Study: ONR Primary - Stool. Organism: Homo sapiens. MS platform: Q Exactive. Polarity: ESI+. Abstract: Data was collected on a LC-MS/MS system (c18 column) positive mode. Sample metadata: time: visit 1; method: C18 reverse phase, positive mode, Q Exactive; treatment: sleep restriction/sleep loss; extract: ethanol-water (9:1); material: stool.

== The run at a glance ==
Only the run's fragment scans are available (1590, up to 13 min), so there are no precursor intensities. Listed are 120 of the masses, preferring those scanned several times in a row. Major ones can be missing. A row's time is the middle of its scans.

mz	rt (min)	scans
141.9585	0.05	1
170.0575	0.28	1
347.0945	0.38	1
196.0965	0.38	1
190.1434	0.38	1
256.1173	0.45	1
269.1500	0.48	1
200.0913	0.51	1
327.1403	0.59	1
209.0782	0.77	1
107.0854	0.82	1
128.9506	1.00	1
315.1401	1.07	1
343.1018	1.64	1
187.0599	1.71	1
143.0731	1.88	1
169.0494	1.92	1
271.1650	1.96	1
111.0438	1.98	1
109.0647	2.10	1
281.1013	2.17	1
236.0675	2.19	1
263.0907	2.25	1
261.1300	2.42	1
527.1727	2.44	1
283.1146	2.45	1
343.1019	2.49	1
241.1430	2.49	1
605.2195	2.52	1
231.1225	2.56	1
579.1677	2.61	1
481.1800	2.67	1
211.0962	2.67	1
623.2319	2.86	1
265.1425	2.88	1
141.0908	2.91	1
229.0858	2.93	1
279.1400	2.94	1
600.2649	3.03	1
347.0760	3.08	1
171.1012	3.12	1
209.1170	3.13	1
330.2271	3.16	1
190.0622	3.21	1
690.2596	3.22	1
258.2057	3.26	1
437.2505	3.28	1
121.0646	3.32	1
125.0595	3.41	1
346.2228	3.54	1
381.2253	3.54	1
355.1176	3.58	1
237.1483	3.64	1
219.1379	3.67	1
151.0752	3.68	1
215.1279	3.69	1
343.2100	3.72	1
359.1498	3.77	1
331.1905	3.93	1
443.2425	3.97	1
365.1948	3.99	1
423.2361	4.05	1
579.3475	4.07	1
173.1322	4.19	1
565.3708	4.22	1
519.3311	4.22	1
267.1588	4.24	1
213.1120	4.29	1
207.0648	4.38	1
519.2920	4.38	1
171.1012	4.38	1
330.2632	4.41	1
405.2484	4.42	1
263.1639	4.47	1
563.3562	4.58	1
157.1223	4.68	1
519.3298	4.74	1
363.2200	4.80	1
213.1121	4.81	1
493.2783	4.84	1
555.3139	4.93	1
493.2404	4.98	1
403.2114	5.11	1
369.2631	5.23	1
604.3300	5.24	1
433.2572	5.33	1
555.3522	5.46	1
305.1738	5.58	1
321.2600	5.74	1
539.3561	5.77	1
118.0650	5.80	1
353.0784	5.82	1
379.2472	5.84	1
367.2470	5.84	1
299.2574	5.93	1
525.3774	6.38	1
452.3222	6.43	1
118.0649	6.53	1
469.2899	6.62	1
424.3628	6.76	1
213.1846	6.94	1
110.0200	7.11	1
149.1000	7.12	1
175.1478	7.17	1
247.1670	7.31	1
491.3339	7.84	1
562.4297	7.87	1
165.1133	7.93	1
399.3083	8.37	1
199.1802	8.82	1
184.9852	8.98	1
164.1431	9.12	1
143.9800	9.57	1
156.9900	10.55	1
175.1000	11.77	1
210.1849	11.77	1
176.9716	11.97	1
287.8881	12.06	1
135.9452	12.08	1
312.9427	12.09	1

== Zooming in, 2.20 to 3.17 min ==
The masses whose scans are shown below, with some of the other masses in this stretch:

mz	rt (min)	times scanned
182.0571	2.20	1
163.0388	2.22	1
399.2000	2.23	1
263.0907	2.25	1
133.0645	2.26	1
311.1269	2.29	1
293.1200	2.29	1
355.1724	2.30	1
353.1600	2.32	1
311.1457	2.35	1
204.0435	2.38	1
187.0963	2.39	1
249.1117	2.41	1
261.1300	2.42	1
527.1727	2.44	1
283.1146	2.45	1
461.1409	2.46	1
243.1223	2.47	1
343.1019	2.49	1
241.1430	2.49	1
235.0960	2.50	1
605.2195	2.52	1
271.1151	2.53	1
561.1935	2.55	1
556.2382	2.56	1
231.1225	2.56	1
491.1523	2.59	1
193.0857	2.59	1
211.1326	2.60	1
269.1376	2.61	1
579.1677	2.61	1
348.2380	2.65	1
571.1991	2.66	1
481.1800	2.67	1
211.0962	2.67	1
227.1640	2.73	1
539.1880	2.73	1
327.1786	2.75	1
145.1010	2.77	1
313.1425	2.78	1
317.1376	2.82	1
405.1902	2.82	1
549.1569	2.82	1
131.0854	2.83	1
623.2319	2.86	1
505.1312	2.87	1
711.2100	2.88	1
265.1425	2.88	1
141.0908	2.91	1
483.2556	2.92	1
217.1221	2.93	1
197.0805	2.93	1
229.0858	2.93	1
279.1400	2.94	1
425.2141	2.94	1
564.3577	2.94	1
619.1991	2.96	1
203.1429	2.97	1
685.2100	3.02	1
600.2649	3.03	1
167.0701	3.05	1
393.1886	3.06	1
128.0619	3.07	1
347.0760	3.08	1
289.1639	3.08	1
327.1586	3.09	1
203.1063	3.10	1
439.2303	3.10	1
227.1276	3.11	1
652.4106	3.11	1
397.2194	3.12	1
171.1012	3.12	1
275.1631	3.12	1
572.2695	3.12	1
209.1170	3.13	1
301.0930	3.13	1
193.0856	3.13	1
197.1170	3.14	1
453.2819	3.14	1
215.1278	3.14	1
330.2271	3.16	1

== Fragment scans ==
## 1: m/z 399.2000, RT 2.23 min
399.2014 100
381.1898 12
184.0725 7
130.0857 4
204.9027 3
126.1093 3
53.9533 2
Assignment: Mass differences fit H2O to 381.1898. Low-mass fragments fit 130.0857 C6H12NO2+. Tentative formulas, best first: C19H28N4NaO4+, score 0.15.

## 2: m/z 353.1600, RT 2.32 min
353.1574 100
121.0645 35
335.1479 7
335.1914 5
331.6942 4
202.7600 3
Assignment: Tentative formulas, best first: C18H25O7+, score 0.65; C19H21N4O3+, score 0.16. Top candidate: [M+H]+ of C18H24O7. Assuming C18H25O7+: assigned product ions: 335.1479 C18H23O6+, 121.0645 C8H9O+.

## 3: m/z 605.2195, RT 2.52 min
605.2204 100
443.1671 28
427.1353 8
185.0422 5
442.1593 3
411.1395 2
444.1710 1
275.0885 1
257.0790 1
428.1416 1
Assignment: Ion C28H38NaO13+, likely [M+Na]+ of C28H38O13; structure open. Confidence 0.98.
Structure candidates for C28H38O13 [M+Na]+, most likely first:
  COc1cc(C2c3cc(OC)c(OC4OC(CO)C(O)C(O)C4O)c(OC)c3CC(CO)C2CO)cc(OC)c1O 13%
  COc1cc(C2CC(CO)C(Cc3cc(OC)c(OC4OC(CO)C(O)C(O)C4O)c(OC)c3)O2)cc(OC)c1O 3%
  something else 84%
Peaks:
  605.2204 C28H38NaO13+ (precursor)
  443.1671 C22H28NaO8+ loss of C6H10O5
  442.1593 C22H27NaO8+•
  427.1353 C21H24NaO8+ loss of C7H14O5
  275.0885 C13H16NaO5+
  257.0790 C13H14NaO4+
  185.0422 C6H10NaO5+

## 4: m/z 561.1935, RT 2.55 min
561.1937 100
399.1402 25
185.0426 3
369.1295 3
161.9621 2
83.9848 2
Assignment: Composition C26H34NaO12+; not identified further. Confidence 0.98.
Structure candidates for C26H34O12 [M+Na]+, most likely first:
  Diosbulbinoside F, COC(=O)C1CC(O)CC2C1=C(OC1OC(CO)C(O)C(O)C1O)CC1C(=O)OC(c3ccoc3)CC12C 28%
  something else 72%
Peaks:
  561.1937 C26H34NaO12+ (precursor)
  399.1402 C20H24NaO7+ loss of C6H10O5
  185.0426 C6H10NaO5+

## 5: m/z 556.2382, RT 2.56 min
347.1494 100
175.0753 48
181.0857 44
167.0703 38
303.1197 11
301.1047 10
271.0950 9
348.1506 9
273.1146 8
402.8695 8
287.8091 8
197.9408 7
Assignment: Ion C26H38NO12+, likely [M+NH4]+ of C26H34O12; structure open. Confidence 0.94.
Peaks:
  347.1494 C19H23O6+
  181.0857 C10H13O3+
  175.0753 C11H11O2+
  167.0703 C9H11O3+

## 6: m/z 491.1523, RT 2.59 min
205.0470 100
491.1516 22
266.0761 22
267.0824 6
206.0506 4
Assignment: Ion C22H28NaO11+, likely [M+Na]+ of C22H28O11; structure open. Confidence 0.97.
Structure candidates for C22H28O11 [M+Na]+, most likely first:
  COc1cc(C(=O)C(CO)Oc2c(OC)cc(C(O)C(O)CO)cc2OC)cc(OC)c1O (in silico) 19%
  something else 81%
Peaks:
  491.1516 C22H28NaO11+ (precursor)
  266.0761 C11H15NaO6+•
  205.0470 C9H10NaO4+

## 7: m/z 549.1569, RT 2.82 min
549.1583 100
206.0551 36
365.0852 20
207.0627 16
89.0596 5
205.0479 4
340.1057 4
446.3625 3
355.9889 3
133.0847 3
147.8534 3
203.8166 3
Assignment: Ion C24H30NaO13+, likely [M+Na]+ of C24H30O13; structure open. Confidence 0.94.
Structure candidates for C24H30O13 [M+Na]+, most likely first:
  COc1cc(C(=O)OCC2OC(Oc3c(OC)cc(CO)cc3OC)C(O)C(O)C2O)cc(OC)c1O (in silico) 20%
  something else 80%
Peaks:
  549.1583 C24H30NaO13+ (precursor)
  365.0852 C15H18NaO9+ loss of C9H12O4
  207.0627 C9H12NaO4+
  206.0551 C9H11NaO4+•
  205.0479 C9H10NaO4+
  89.0596 C4H9O2+

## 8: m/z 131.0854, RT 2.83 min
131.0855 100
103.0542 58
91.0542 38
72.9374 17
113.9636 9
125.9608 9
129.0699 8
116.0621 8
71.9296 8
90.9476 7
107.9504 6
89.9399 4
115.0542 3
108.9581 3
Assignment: Composition C10H11+; not identified further. Confidence 0.94.
Peaks:
  131.0855 C10H11+ (precursor)
  116.0621 C9H8+•
  115.0542 C9H7+ loss of CH4
  103.0542 C8H7+ loss of C2H4
  91.0542 C7H7+ loss of C3H4

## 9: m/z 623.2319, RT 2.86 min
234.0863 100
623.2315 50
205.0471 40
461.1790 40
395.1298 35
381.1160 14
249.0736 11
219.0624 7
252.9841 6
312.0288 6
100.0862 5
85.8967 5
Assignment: Ion C28H40NaO14+, likely [M+Na]+ of C28H40O14; structure open. Confidence 0.96.
Structure candidates for C28H40O14 [M+Na]+, most likely first:
  COc1cc(CCCO)cc(OC)c1OC(CO)C(O)c1cc(OC)c(OC2OC(CO)C(O)C(O)C2O)c(OC)c1 (in silico) 16%
  something else 84%
Peaks:
  623.2315 C28H40NaO14+ (precursor)
  461.1790 C22H30NaO9+ loss of C6H10O5
  381.1160 C16H22NaO9+
  249.0736 C11H14NaO5+
  234.0863 C11H15NaO4+•
  219.0624 C10H12NaO4+
  205.0471 C9H10NaO4+

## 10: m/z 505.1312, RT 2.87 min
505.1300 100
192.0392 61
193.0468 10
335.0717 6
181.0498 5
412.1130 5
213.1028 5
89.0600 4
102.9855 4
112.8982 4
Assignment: Ion C22H26NaO12+, likely [M+Na]+ of C22H26O12; structure open. Confidence 0.91.
Peaks:
  505.1300 C22H26NaO12+ (precursor)
  193.0468 C8H10NaO4+
  192.0392 C8H9NaO4+•
  181.0498 C9H9O4+
  89.0600 C4H9O2+

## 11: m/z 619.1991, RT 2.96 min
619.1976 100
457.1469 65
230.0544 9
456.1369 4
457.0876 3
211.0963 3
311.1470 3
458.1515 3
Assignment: Ion C28H36NaO14+, likely [M+Na]+ of C28H36O14; structure open. Confidence 0.96.
Structure candidates for C28H36O14 [M+Na]+, most likely first:
  COc1cc(C=CCO)cc(OC)c1OC(CO)C(=O)c1cc(OC)c(OC2OC(CO)C(O)C(O)C2O)c(OC)c1 (in silico) 17%
  COc1cc(C(=O)C2COC(c3cc(OC)c(OC4OC(CO)C(O)C(O)C4O)c(OC)c3)C2CO)cc(OC)c1O 4%
  COc1cc(C2OCC(C(=O)c3c(OC)cc(OC4OC(CO)C(O)C(O)C4O)cc3OC)C2CO)cc(OC)c1O 3%
  something else 76%
Peaks:
  619.1976 C28H36NaO14+ (precursor)
  457.1469 C22H26NaO9+ loss of C6H10O5
  311.1470 C14H24NaO6+
  230.0544 C11H11NaO4+•
  211.0963 C11H15O4+

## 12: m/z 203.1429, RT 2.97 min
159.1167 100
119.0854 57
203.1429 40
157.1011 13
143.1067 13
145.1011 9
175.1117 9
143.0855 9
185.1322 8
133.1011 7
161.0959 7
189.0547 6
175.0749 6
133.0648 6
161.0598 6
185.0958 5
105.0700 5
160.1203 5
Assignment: Composition C14H19O+; not identified further. Confidence 0.99.
Peaks:
  203.1429 C14H19O+ (precursor)
  185.1322 C14H17+ loss of H2O
  175.1117 C12H15O+ loss of C2H4
  161.0959 C11H13O+ loss of C3H6
  159.1167 C12H15+ loss of C2H4O
  157.1011 C12H13+ loss of C2H6O
  145.1011 C11H13+ loss of C3H6O
  143.0855 C11H11+ loss of C3H8O
  133.1011 C10H13+ loss of C4H6O
  133.0648 C9H9O+ loss of C5H10
  119.0854 C9H11+ loss of C5H8O
  105.0700 C8H9+ loss of C6H10O

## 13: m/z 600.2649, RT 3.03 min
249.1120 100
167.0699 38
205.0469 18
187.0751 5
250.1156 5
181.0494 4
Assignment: [M+NH4]+ of C28H38O13; probably Lyoniresinol 9'-glucoside, COc1cc(C2c3c(cc(OC)c(O)c3OC)CC(CO)C2COC2OC(CO)C(O)C(O)C2O)cc(OC)c1O or a near isomer. Confidence 0.73.
Structure candidates for C28H38O13 [M+NH4]+, most likely first:
  Lyoniresinol 9'-glucoside, COc1cc(C2c3c(cc(OC)c(O)c3OC)CC(CO)C2COC2OC(CO)C(O)C(O)C2O)cc(OC)c1O 36%
  5,5'-Dimethoxylariciresinol 4-O-glucoside, COc1cc(CC2COC(c3cc(OC)c(OC4OC(CO)C(O)C(O)C4O)c(OC)c3)C2CO)cc(OC)c1O 4%
  something else 60%
Peaks:
  249.1120 C14H17O4+
  187.0751 C12H11O2+
  181.0494 C9H9O4+
  167.0699 C9H11O3+

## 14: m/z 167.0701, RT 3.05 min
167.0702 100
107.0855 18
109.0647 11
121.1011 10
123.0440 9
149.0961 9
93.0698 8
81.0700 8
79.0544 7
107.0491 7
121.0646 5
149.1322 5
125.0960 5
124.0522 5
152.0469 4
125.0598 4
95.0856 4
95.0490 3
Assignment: Ion C9H11O3+, likely [M+H]+ of C9H10O3; structure open. Confidence 0.83.
Peaks:
  167.0702 C9H11O3+ (precursor)
  152.0469 C8H8O3+•
  125.0598 C7H9O2+ loss of C2H2O
  124.0522 C7H8O2+•
  123.0440 C7H7O2+ loss of C2H4O
  121.0646 C8H9O+ loss of CH2O2
  109.0647 C7H9O+ loss of C2H2O2
  107.0491 C7H7O+ loss of C2H4O2
  95.0856 C7H11+ loss of C2O3
  95.0490 C6H7O+ loss of C3H4O2
  93.0698 C7H9+ loss of C2H2O3
  81.0700 C6H9+ loss of C3H2O3
  79.0544 C6H7+ loss of C3H4O3

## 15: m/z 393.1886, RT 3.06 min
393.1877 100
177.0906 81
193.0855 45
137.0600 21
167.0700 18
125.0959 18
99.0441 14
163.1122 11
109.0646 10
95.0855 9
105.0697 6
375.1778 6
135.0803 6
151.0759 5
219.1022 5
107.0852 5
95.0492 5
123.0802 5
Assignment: Low-mass fragments fit 163.1122 C11H15O+, 137.0600 C8H9O2+, 125.0959 C8H13O+, 109.0646 C7H9O+, 107.0852 C8H11+, 105.0697 C8H9+, 99.0441 C5H7O2+, 95.0855 C7H11+, 95.0492 C6H7O+. Tentative formulas, best first: C19H30NaO7+, score 0.27. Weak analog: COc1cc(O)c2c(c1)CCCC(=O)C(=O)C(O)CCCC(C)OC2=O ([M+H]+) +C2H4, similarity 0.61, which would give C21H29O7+.

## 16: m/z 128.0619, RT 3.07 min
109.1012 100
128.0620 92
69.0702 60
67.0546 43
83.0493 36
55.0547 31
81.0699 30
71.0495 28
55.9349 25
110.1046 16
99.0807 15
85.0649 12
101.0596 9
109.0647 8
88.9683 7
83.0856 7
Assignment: Low-mass fragments fit 67.0546 C5H7+.

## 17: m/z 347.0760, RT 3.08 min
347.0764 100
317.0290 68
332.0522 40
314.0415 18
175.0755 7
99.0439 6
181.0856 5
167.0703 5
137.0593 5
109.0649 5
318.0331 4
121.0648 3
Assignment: Composition C17H15O8+; not identified further. Confidence 1.00. Likely class: Flavonoids.
Peaks:
  347.0764 C17H15O8+ (precursor)
  332.0522 C16H12O8+•
  317.0290 C15H9O8+ loss of C2H6
  314.0415 C16H10O7+•
  175.0755 C11H11O2+ loss of C6H4O6
  167.0703 C9H11O3+ loss of C8H4O5
  137.0593 C8H9O2+
  121.0648 C8H9O+
  109.0649 C7H9O+
  99.0439 C5H7O2+

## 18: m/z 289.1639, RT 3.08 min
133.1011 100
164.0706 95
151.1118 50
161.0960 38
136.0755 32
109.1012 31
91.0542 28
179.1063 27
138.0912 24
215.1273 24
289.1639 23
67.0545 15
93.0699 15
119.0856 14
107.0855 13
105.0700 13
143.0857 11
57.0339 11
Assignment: Ion C14H25O6+, likely [M+H]+ of C14H24O6; structure open. Confidence 0.84.
Peaks:
  289.1639 C14H25O6+ (precursor)
  215.1273 C11H19O4+ loss of C3H6O2
  179.1063 C11H15O2+
  161.0960 C11H13O+
  151.1118 C10H15O+ loss of C4H10O5
  143.0857 C11H11+
  133.1011 C10H13+
  119.0856 C9H11+
  109.1012 C8H13+ loss of C6H12O6
  107.0855 C8H11+ loss of C6H14O6
  105.0700 C8H9+
  93.0699 C7H9+ loss of C7H16O6
  91.0542 C7H7+
  67.0545 C5H7+
  57.0339 C3H5O+

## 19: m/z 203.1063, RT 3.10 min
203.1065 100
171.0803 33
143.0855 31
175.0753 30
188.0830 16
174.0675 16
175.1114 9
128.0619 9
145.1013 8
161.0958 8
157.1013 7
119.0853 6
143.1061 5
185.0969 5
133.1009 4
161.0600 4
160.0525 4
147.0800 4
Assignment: Composition C13H15O2+; not identified further. Confidence 1.00.
Peaks:
  203.1065 C13H15O2+ (precursor)
  188.0830 C12H12O2+•
  185.0969 C13H13O+ loss of H2O
  175.1114 C12H15O+ loss of CO
  175.0753 C11H11O2+ loss of C2H4
  174.0675 C11H10O2+•
  171.0803 C12H11O+ loss of CH4O
  161.0958 C11H13O+ loss of C2H2O
  161.0600 C10H9O2+ loss of C3H6
  160.0525 C10H8O2+•
  157.1013 C12H13+ loss of CH2O2
  147.0800 C10H11O+ loss of C3H4O
  145.1013 C11H13+ loss of C2H2O2
  143.0855 C11H11+ loss of C2H4O2
  133.1009 C10H13+ loss of C3H2O2
  128.0619 C10H8+•
  119.0853 C9H11+ loss of C4H4O2

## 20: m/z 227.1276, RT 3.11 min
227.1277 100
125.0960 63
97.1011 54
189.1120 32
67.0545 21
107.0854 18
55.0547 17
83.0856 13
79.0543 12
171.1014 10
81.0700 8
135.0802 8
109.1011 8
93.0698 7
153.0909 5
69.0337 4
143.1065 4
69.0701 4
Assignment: Composition C12H19O4+; not identified further. Possibly formed in the source. Confidence 1.00.
Peaks:
  227.1277 C12H19O4+ (precursor)
  189.1120 C9H17O4+ loss of C3H2
  171.1014 C9H15O3+ loss of C3H4O
  153.0909 C9H13O2+ loss of C3H6O2
  143.1065 C8H15O2+ loss of C4H4O2
  125.0960 C8H13O+ loss of C4H6O3
  109.1011 C8H13+ loss of C4H6O4
  107.0854 C8H11+ loss of C4H8O4
  97.1011 C7H13+ loss of C5H6O4
  93.0698 C7H9+ loss of C5H10O4
  83.0856 C6H11+ loss of C6H8O4
  81.0700 C6H9+ loss of C6H10O4
  79.0543 C6H7+ loss of C6H12O4
  69.0701 C5H9+ loss of C7H10O4
  69.0337 C4H5O+ loss of C8H14O3
  67.0545 C5H7+ loss of C7H12O4
  55.0547 C4H7+ loss of C8H12O4

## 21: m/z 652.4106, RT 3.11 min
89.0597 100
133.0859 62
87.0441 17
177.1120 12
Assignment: [M+NH4]+ of C28H58O15, probably HO-PEG14-OH, OCCOCCOCCOCCOCCOCCOCCOCCOCCOCCOCCOCCOCCOCCO. Confidence 0.86.
Structure candidates for C28H58O15 [M+NH4]+, most likely first:
  HO-PEG14-OH, OCCOCCOCCOCCOCCOCCOCCOCCOCCOCCOCCOCCOCCOCCO 86%
  something else 14%
Peaks:
  177.1120 C8H17O4+ (piece *CCOCCOCCOCCO)
  133.0859 C6H13O3+ (piece *CCOCCOCCO)
  89.0597 C4H9O2+ (piece *CCOCCO)
  87.0441 C4H7O2+

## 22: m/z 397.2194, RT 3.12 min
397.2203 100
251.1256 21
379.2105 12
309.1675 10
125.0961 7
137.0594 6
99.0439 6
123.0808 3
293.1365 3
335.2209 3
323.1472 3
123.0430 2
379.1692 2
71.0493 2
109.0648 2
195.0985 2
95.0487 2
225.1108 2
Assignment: Tentative composition C19H34NaO7+. Confidence 0.61.
Peaks:
  397.2203 C19H34NaO7+ (precursor)
  323.1472 C15H24NaO6+ loss of C4H10O
  309.1675 C15H26NaO5+ loss of C4H8O2
  293.1365 C14H22NaO5+ loss of C5H12O2
  251.1256 C12H20NaO4+ loss of C7H14O3
  195.0985 C9H16NaO3+
  137.0594 C8H9O2+
  125.0961 C8H13O+
  109.0648 C7H9O+
  99.0439 C5H7O2+
  95.0487 C6H7O+
  71.0493 C4H7O+

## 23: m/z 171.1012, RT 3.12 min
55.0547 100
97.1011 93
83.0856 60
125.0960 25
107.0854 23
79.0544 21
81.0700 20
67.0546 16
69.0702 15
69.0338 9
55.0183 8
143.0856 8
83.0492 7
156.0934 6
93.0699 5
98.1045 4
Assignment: Composition C9H15O3+; not identified further. Confidence 1.00. Likely class: Lactones.
Peaks:
  125.0960 C8H13O+ loss of CH2O2
  107.0854 C8H11+ loss of CH2O2 + H2O
  97.1011 C7H13+ loss of C2H2O3
  93.0699 C7H9+ loss of C2H6O3
  83.0856 C6H11+ loss of C3H4O3
  83.0492 C5H7O+ loss of C4H8O2
  81.0700 C6H9+ loss of C3H6O3
  79.0544 C6H7+ loss of C3H8O3
  69.0702 C5H9+ loss of C4H6O3
  69.0338 C4H5O+ loss of C5H10O2
  67.0546 C5H7+ loss of C4H8O3
  55.0547 C4H7+ loss of C5H8O3
  55.0183 C3H3O+ loss of C6H12O2

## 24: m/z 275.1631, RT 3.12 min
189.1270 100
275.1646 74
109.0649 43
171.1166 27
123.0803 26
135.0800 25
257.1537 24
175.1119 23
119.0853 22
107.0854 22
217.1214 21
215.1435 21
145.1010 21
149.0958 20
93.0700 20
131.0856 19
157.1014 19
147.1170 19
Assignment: Composition C17H23O3+; not identified further. Confidence 1.00.
Peaks:
  275.1646 C17H23O3+ (precursor)
  257.1537 C17H21O2+ loss of H2O
  217.1214 C14H17O2+ loss of C3H6O
  215.1435 C15H19O+ loss of C2H4O2
  189.1270 C13H17O+ loss of C4H6O2
  175.1119 C12H15O+ loss of C5H8O2
  171.1166 C13H15+ loss of C4H8O3
  157.1014 C12H13+ loss of C5H10O3
  149.0958 C10H13O+ loss of C7H10O2
  147.1170 C11H15+ loss of C6H8O3
  145.1010 C11H13+ loss of C6H10O3
  131.0856 C10H11+ loss of C7H12O3
  119.0853 C9H11+ loss of C8H12O3
  109.0649 C7H9O+ loss of C10H14O2
  107.0854 C8H11+ loss of C9H12O3
  93.0700 C7H9+ loss of C10H14O3

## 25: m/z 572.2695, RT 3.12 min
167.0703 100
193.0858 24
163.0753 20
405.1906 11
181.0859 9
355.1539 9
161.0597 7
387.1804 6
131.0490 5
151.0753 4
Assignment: [M+NH4]+ of C27H38O12; a weak lead is Ssioriside, COc1cc(CC(CO)C(COC2OCC(O)C(O)C2O)Cc2cc(OC)c(O)c(OC)c2)cc(OC)c1O or something close to it. Confidence 0.69. Likely class: Lignan glycosides.
Peaks:
  405.1906 C22H29O7+ loss of C5H13NO5
  193.0858 C11H13O3+
  181.0859 C10H13O3+
  167.0703 C9H11O3+
  163.0753 C10H11O2+
  161.0597 C10H9O2+
  151.0753 C9H11O2+
  131.0490 C9H7O+

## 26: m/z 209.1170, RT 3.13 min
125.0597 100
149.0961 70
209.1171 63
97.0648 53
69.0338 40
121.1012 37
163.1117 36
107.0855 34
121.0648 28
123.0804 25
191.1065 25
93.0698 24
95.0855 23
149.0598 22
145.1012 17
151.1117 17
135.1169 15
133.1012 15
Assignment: Composition C12H17O3+; not identified further. Confidence 1.00.
Peaks:
  209.1171 C12H17O3+ (precursor)
  191.1065 C12H15O2+ loss of H2O
  163.1117 C11H15O+ loss of CH2O2
  151.1117 C10H15O+ loss of C2H2O2
  149.0961 C10H13O+ loss of C2H4O2
  149.0598 C9H9O2+ loss of C3H8O
  145.1012 C11H13+ loss of CH2O2 + H2O
  135.1169 C10H15+ loss of C2H2O3
  133.1012 C10H13+ loss of C2H4O3
  125.0597 C7H9O2+ loss of C5H8O
  121.0648 C8H9O+ loss of C4H8O2
  107.0855 C8H11+ loss of C4H6O3
  97.0648 C6H9O+ loss of C6H8O2
  95.0855 C7H11+ loss of C5H6O3
  93.0698 C7H9+ loss of C5H8O3
  69.0338 C4H5O+ loss of C8H12O2

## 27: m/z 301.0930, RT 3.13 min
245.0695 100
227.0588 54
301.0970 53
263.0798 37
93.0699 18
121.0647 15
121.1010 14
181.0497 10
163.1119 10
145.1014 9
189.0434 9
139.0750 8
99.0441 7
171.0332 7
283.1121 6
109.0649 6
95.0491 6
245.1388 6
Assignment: Low-mass fragments fit 163.1119 C11H15O+, 121.0647 C8H9O+, 109.0649 C7H9O+, 99.0441 C5H7O2+, 95.0491 C6H7O+, 93.0699 C7H9+.

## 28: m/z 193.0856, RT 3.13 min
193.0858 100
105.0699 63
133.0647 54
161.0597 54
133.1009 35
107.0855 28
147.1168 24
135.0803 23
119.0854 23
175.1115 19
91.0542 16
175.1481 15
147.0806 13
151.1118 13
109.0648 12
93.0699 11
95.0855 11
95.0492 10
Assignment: Composition C11H13O3+; not identified further. Confidence 1.00.
Peaks:
  193.0858 C11H13O3+ (precursor)
  161.0597 C10H9O2+ loss of CH4O
  147.0806 C10H11O+ loss of CH2O2
  133.0647 C9H9O+ loss of C2H4O2
  119.0854 C9H11+ loss of C2H2O3
  109.0648 C7H9O+ loss of C4H4O2
  107.0855 C8H11+ loss of C3H2O3
  105.0699 C8H9+ loss of C3H4O3
  95.0855 C7H11+ loss of C4H2O3
  95.0492 C6H7O+ loss of C5H6O2
  93.0699 C7H9+ loss of C4H4O3
  91.0542 C7H7+ loss of C4H6O3

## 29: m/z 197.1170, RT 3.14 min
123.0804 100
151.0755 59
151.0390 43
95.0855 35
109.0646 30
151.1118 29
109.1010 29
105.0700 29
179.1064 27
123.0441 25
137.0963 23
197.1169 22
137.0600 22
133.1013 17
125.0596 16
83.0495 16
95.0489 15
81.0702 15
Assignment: Composition C11H17O3+; not identified further. Confidence 0.99.
Peaks:
  197.1169 C11H17O3+ (precursor)
  179.1064 C11H15O2+ loss of H2O
  151.1118 C10H15O+ loss of CH2O2
  151.0755 C9H11O2+ loss of C2H6O
  137.0963 C9H13O+ loss of C2H4O2
  137.0600 C8H9O2+ loss of C3H8O
  133.1013 C10H13+ loss of CH2O2 + H2O
  125.0596 C7H9O2+ loss of C4H8O
  123.0441 C7H7O2+ loss of C4H10O
  109.1010 C8H13+ loss of C3H4O3
  109.0646 C7H9O+ loss of C4H8O2
  105.0700 C8H9+ loss of C3H8O3
  95.0855 C7H11+ loss of C4H6O3
  95.0489 C6H7O+ loss of C5H10O2
  83.0495 C5H7O+ loss of C6H10O2
  81.0702 C6H9+ loss of C5H8O3

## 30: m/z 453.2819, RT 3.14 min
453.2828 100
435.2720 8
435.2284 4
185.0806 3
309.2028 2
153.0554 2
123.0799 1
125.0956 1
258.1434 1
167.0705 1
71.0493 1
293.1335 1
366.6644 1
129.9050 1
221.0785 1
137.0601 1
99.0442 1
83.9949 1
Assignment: Mass differences fit H2O to 435.2720. Low-mass fragments fit 167.0705 C9H11O3+, 137.0601 C8H9O2+, 125.0956 C8H13O+, 99.0442 C5H7O2+, 71.0493 C4H7O+.

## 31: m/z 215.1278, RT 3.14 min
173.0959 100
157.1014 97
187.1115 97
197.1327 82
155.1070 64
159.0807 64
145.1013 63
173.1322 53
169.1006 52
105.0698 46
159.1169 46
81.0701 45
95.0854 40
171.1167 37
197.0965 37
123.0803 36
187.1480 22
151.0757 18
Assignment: Composition C11H19O4+; not identified further. Another ion of the same compound would help confirm this.

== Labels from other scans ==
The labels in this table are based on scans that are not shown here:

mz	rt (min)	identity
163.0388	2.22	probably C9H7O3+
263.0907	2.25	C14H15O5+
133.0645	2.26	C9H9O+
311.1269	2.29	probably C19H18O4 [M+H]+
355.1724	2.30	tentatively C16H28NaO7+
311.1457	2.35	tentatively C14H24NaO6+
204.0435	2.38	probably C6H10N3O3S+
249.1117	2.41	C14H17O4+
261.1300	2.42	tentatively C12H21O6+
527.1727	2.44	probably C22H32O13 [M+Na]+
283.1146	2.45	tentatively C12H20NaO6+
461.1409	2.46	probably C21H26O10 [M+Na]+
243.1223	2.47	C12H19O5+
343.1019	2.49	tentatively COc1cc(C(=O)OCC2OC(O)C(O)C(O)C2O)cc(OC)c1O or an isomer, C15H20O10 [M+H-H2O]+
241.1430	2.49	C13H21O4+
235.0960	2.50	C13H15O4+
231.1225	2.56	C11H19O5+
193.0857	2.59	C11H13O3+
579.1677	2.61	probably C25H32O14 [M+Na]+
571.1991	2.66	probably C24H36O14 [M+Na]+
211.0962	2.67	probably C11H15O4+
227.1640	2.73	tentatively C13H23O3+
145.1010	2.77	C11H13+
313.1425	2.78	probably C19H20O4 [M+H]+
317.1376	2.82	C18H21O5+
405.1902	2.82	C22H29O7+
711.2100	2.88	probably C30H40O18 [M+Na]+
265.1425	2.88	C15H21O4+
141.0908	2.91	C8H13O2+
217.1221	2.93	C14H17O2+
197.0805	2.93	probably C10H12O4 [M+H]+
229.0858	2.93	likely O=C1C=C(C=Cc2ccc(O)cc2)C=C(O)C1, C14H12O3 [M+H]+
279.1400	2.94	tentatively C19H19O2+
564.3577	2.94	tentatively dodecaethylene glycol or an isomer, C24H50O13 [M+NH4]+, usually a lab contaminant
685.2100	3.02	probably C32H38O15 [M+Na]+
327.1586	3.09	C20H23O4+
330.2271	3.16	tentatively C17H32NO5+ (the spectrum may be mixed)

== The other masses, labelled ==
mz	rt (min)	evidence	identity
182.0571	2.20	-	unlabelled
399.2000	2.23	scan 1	unlabelled
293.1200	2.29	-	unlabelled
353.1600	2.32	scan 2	unlabelled
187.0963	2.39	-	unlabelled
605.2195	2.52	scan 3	probably C28H38O13 [M+Na]+
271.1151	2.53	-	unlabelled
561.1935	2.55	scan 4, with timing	probably [M+Na]+ of the molecule that gives 556.2382 (C26H34O12)
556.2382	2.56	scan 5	probably C26H34O12 [M+NH4]+
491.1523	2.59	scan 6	probably C22H28O11 [M+Na]+
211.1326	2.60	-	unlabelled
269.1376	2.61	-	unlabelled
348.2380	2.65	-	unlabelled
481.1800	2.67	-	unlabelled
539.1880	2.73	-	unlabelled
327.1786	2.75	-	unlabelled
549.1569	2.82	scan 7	probably C24H30O13 [M+Na]+
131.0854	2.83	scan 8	C10H11+
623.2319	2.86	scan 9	probably C28H40O14 [M+Na]+
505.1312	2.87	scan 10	probably C22H26O12 [M+Na]+
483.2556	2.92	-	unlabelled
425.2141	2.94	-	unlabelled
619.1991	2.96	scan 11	probably C28H36O14 [M+Na]+
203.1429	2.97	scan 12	C14H19O+
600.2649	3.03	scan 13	likely Lyoniresinol 9'-glucoside or an isomer, C28H38O13 [M+NH4]+
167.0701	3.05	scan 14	probably C9H10O3 [M+H]+
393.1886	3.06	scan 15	unlabelled
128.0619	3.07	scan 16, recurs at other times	unlabelled (perhaps background, or a peak's tail)
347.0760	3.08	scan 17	C17H15O8+
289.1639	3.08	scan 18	probably C14H24O6 [M+H]+
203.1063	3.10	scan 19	C13H15O2+
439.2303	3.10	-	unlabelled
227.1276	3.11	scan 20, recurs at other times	C12H19O4+ (perhaps background, or a peak's tail)
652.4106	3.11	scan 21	likely HO-PEG14-OH, C28H58O15 [M+NH4]+, usually a lab contaminant
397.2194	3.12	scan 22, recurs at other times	tentatively C19H34NaO7+ (perhaps background, or a peak's tail)
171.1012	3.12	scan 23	C9H15O3+
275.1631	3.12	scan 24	C17H23O3+
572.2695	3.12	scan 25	tentatively Ssioriside or an isomer, C27H38O12 [M+NH4]+
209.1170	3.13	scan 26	C12H17O3+
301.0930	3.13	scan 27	unlabelled
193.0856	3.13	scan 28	C11H13O3+
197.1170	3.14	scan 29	C11H17O3+
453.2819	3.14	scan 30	unlabelled
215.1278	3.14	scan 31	probably C11H19O4+

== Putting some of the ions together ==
- At 2.56 min, 2 masses probably come from one molecule, C26H34O12: 556.2382 [M+NH4]+ and 561.1935 [M+Na]+.